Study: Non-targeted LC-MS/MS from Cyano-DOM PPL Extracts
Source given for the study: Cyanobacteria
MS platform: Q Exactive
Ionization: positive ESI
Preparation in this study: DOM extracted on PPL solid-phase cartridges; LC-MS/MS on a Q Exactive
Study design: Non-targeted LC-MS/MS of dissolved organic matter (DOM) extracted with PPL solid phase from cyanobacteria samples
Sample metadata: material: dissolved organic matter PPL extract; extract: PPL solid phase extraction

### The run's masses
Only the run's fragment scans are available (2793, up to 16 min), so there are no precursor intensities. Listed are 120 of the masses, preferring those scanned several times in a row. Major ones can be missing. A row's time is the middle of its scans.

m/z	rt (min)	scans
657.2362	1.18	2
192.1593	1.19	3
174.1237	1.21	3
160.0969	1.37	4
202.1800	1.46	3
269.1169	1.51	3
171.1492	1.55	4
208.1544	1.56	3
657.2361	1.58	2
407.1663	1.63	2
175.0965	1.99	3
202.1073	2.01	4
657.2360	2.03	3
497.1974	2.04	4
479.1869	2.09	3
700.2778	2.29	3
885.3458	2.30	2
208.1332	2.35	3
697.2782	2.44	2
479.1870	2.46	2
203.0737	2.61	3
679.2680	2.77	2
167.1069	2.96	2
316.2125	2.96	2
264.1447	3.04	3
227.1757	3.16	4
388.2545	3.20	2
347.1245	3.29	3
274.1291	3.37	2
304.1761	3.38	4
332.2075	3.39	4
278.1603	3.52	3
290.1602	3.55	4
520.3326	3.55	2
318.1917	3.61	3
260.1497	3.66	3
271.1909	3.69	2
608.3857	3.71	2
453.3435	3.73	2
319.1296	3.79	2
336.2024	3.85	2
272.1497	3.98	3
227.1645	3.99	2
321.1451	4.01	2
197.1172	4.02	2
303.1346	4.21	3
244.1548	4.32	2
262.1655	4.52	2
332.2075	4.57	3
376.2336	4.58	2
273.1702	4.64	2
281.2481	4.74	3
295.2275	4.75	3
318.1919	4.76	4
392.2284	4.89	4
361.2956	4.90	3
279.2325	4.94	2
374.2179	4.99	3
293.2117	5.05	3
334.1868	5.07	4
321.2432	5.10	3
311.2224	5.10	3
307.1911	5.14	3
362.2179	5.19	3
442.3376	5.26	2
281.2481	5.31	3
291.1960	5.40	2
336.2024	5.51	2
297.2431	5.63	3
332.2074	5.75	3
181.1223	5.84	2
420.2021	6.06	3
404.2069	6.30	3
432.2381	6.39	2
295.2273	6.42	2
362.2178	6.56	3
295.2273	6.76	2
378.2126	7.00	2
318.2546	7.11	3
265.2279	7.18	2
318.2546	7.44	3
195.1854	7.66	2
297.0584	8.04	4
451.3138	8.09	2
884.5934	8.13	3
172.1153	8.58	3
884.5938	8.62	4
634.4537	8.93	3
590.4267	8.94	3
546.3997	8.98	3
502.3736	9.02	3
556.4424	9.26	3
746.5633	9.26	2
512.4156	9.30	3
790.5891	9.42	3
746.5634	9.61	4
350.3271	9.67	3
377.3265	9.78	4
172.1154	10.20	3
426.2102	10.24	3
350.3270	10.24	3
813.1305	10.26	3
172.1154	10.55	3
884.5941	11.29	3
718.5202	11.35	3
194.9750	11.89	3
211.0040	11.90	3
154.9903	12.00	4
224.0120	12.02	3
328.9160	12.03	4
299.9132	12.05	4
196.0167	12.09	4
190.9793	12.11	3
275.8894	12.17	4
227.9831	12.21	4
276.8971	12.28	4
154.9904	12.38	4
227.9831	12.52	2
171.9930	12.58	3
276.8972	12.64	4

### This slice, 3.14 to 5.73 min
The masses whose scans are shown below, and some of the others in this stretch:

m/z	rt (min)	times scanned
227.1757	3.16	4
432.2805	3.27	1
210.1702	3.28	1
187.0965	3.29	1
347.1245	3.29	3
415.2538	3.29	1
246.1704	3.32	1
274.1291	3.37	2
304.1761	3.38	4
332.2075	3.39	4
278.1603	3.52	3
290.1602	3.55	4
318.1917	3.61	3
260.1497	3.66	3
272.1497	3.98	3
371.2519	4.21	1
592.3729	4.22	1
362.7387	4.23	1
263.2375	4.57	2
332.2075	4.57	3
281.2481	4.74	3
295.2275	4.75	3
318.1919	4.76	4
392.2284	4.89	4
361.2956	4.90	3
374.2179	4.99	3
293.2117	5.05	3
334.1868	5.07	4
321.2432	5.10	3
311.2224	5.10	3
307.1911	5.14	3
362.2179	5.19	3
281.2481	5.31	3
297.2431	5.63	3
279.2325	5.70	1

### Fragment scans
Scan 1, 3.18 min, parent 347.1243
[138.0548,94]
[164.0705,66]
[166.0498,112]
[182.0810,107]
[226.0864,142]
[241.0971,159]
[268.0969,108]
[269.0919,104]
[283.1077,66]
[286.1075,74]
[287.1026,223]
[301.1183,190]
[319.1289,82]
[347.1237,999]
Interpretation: Composition C17H19N2O6+; not identified further. Estimated probability 1.00.
Peak formulas, by exact mass:
- 138.0548 C7H8NO2+
- 164.0705 C9H10NO2+
- 166.0498 C8H8NO3+
- 182.0810 C9H12NO3+
- 226.0864 C14H12NO2+
- 241.0971 C14H13N2O2+
- 268.0969 C16H14NO3+ loss of CH5NO3
- 269.0919 C15H13N2O3+ loss of C2H6O3
- 283.1077 C16H15N2O3+ loss of CH2O2 + H2O
- 286.1075 C16H16NO4+ loss of CH3NO2
- 287.1026 C15H15N2O4+ loss of C2H4O2
- 301.1183 C16H17N2O4+ loss of CH2O2
- 319.1289 C16H19N2O5+ loss of CO
- 347.1237 C17H19N2O6+ (precursor)

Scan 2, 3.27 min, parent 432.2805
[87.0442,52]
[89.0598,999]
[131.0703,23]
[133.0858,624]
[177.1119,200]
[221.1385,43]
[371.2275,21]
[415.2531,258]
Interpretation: Likely Nonaethylene glycol, OCCOCCOCCOCCOCCOCCOCCOCCOCCO (C18H38O10, [M+NH4]+). Estimated probability 0.88.
Ranked candidates for C18H38O10 [M+NH4]+:
- Nonaethylene glycol, OCCOCCOCCOCCOCCOCCOCCOCCOCCO (0.88)
- other (0.12)
Peak formulas, by exact mass:
- 87.0442 C4H7O2+
- 89.0598 C4H9O2+
- 133.0858 C6H13O3+
- 177.1119 C8H17O4+
- 221.1385 C10H21O5+
- 415.2531 C18H39O10+ loss of NH3

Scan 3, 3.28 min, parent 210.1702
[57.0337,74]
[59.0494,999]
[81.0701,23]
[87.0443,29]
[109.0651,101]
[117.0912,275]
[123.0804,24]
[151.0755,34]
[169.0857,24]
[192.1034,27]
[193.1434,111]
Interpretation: Likely formula C9H20O4 ([M+NH4]+, ion C9H24NO4+). Estimated probability 0.96.
Ranked candidates for C9H20O4 [M+NH4]+:
- 1-[2-(2-hydroxypropoxy)propoxy]propan-2-ol, CC(O)COCC(C)OCC(C)O (0.14)
- 3-[3-(3-hydroxypropoxy)propoxy]propan-1-ol, OCCCOCCCOCCCO (0.12)
- 2-[2-(2-hydroxypropoxy)propoxy]propan-1-ol, CC(O)COC(C)COC(C)CO (0.07)
- other (0.67)
Peak formulas, by exact mass:
- 57.0337 C3H5O+
- 59.0494 C3H7O+
- 109.0651 C7H9O+
- 117.0912 C6H13O2+
- 193.1434 C9H21O4+ loss of NH3

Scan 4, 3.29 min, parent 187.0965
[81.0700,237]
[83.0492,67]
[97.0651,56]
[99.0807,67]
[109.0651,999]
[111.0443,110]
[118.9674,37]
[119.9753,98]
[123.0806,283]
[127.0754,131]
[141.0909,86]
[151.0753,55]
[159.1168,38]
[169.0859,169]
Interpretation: Likely formula C9H14O4 ([M+H]+, ion C9H15O4+). Estimated probability 0.74.
Peak formulas, by exact mass:
- 81.0700 C6H9+
- 83.0492 C5H7O+
- 97.0651 C6H9O+ loss of C3H6O3
- 99.0807 C6H11O+ loss of C3H4O3
- 109.0651 C7H9O+ loss of C2H6O3
- 111.0443 C6H7O2+ loss of C3H8O2
- 123.0806 C8H11O+ loss of CH2O2 + H2O
- 127.0754 C7H11O2+ loss of C2H4O2
- 141.0909 C8H13O2+ loss of CH2O2
- 151.0753 C9H11O2+ loss of 2 H2O
- 169.0859 C9H13O3+ loss of H2O

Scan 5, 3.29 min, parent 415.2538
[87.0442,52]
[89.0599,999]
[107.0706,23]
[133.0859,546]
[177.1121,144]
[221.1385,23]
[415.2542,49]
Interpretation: Appears at about the same time as scan 2, and the two masses fit one molecule, C18H38O10, as [M+NH4]+ there and [M+H]+ here. Formula C18H38O10, ion [M+H]+. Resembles Nonaethylene glycol (OCCOCCOCCOCCOCCOCCOCCOCCOCCO) but not peak for peak; possibly an isomer. Compound class: Organic oxygen compounds > Organooxygen compounds.
Peak formulas, by exact mass:
- 87.0442 C4H7O2+
- 89.0599 C4H9O2+
- 107.0706 C4H11O3+
- 133.0859 C6H13O3+
- 177.1121 C8H17O4+
- 221.1385 C10H21O5+
- 415.2542 C18H39O10+ (precursor)

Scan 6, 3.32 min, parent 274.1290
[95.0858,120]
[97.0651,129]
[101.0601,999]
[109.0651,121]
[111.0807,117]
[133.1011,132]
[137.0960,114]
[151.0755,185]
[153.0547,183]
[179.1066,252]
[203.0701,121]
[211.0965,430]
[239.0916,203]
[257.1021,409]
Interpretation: Likely formula C12H16O6 ([M+NH4]+, ion C12H20NO6+). Estimated probability 0.98.
Peak formulas, by exact mass:
- 95.0858 C7H11+
- 97.0651 C6H9O+
- 101.0601 C5H9O2+
- 109.0651 C7H9O+
- 111.0807 C7H11O+
- 133.1011 C10H13+
- 137.0960 C9H13O+
- 151.0755 C9H11O2+
- 153.0547 C8H9O3+
- 179.1066 C11H15O2+ loss of CH5NO4
- 203.0701 C12H11O3+
- 211.0965 C11H15O4+ loss of CH5NO2
- 239.0916 C12H15O5+ loss of H2O + NH3
- 257.1021 C12H17O6+ loss of NH3

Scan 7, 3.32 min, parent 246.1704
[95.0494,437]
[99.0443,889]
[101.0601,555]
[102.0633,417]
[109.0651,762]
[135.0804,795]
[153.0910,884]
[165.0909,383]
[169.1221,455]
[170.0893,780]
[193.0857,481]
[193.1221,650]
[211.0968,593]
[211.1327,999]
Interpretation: Likely formula C12H20O4 ([M+NH4]+, ion C12H24NO4+). Estimated probability 0.99.
Peak formulas, by exact mass:
- 95.0494 C6H7O+
- 99.0443 C5H7O2+
- 101.0601 C5H9O2+
- 109.0651 C7H9O+
- 135.0804 C9H11O+
- 153.0910 C9H13O2+
- 165.0909 C10H13O2+
- 169.1221 C10H17O2+ loss of C2H7NO2
- 193.1221 C12H17O2+ loss of 2 H2O + NH3
- 211.1327 C12H19O3+ loss of H2O + NH3

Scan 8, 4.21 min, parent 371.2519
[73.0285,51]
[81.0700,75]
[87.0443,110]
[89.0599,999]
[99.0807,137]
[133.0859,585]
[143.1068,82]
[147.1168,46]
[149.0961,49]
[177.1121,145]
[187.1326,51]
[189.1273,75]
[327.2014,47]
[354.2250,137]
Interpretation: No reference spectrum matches. No confident formula. Neutral losses: NH3 to 354.2250. Low-mass fragments fit 99.0807 C6H11O+, 89.0599 C4H9O2+, 87.0443 C4H7O2+, 81.0700 C6H9+, 73.0285 C3H5O2+. Commonly read as 89.0599 (polyethylene glycol unit), though other structures fit.

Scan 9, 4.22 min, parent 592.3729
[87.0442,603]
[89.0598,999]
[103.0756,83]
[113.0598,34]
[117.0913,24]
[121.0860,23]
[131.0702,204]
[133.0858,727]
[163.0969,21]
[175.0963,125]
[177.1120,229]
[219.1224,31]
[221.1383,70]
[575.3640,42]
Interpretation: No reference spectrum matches. No confident formula. Low-mass fragments fit 103.0756 C5H11O2+, 89.0598 C4H9O2+, 87.0442 C4H7O2+. Commonly read as 89.0598 (polyethylene glycol unit), though other structures fit.

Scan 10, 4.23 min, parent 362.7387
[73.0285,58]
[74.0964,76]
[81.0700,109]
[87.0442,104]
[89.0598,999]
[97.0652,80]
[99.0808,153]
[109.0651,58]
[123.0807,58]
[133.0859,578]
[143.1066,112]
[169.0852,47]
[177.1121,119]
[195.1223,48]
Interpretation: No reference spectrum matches. No confident formula. Low-mass fragments fit 123.0807 C8H11O+, 109.0651 C7H9O+, 99.0808 C6H11O+, 97.0652 C6H9O+, 89.0598 C4H9O2+, 87.0442 C4H7O2+, 81.0700 C6H9+, 74.0964 C4H12N+, 73.0285 C3H5O2+. Commonly read as 89.0598 (polyethylene glycol unit), though other structures fit.

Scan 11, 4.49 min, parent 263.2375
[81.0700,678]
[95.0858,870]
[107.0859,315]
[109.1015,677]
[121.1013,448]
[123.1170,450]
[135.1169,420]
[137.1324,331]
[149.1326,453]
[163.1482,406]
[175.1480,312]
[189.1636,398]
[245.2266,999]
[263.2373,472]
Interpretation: Composition C18H31O+; not identified further. Estimated probability 1.00. Class: Fatty Acyls.
Peak formulas, by exact mass:
- 81.0700 C6H9+
- 95.0858 C7H11+
- 107.0859 C8H11+
- 109.1015 C8H13+
- 121.1013 C9H13+
- 123.1170 C9H15+
- 135.1169 C10H15+
- 137.1324 C10H17+
- 149.1326 C11H17+
- 163.1482 C12H19+
- 175.1480 C13H19+ loss of C5H12O
- 189.1636 C14H21+ loss of C4H10O
- 245.2266 C18H29+ loss of H2O
- 263.2373 C18H31O+ (precursor)

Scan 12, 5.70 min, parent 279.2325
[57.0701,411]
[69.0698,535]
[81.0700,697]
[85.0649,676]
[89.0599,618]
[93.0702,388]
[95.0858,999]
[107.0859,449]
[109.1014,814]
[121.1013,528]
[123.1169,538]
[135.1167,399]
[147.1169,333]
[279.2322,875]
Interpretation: Composition C18H31O2+; not identified further. A better scan would help confirm this. Estimated probability 0.98.
Peak formulas, by exact mass:
- 57.0701 C4H9+
- 69.0698 C5H9+
- 81.0700 C6H9+
- 85.0649 C5H9O+
- 93.0702 C7H9+
- 95.0858 C7H11+
- 107.0859 C8H11+
- 109.1014 C8H13+
- 121.1013 C9H13+
- 123.1169 C9H15+
- 135.1167 C10H15+
- 147.1169 C11H15+
- 279.2322 C18H31O2+ (precursor)

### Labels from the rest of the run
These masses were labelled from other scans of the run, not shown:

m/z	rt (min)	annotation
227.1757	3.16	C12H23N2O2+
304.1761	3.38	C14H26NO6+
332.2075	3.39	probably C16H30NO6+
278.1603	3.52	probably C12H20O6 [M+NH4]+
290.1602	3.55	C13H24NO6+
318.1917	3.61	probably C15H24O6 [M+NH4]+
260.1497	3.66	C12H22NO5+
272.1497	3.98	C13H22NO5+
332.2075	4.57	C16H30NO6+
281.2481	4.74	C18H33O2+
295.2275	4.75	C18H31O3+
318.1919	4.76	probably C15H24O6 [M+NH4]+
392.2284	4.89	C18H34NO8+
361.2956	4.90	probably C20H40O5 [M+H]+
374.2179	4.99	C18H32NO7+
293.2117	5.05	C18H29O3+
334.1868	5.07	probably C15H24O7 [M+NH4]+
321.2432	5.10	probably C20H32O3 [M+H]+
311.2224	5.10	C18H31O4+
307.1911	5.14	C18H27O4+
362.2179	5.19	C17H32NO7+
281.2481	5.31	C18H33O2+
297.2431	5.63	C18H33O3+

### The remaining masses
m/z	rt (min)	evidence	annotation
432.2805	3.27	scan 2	likely Nonaethylene glycol, C18H38O10 [M+NH4]+, usually a lab contaminant
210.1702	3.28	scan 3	probably C9H20O4 [M+NH4]+
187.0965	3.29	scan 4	probably C9H14O4 [M+H]+
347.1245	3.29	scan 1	C17H19N2O6+
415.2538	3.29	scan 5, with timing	probably [M+H]+ of the molecule that gives 432.2805 (likely Nonaethylene glycol), usually a lab contaminant
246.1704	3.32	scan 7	probably C12H20O4 [M+NH4]+
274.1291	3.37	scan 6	probably C12H16O6 [M+NH4]+
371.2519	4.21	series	probably an ethoxylated polymer, in a series with steps of C2H4O
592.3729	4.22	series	probably an ethoxylated polymer, in a series with steps of C2H4O
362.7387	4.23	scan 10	unassigned
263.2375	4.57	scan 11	C18H31O+
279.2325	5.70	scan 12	probably C18H31O2+

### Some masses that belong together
- At 3.27 min, 2 masses probably come from one molecule, likely Nonaethylene glycol (C18H38O10), usually a lab contaminant: 432.2805 [M+NH4]+ and 415.2538 [M+H]+.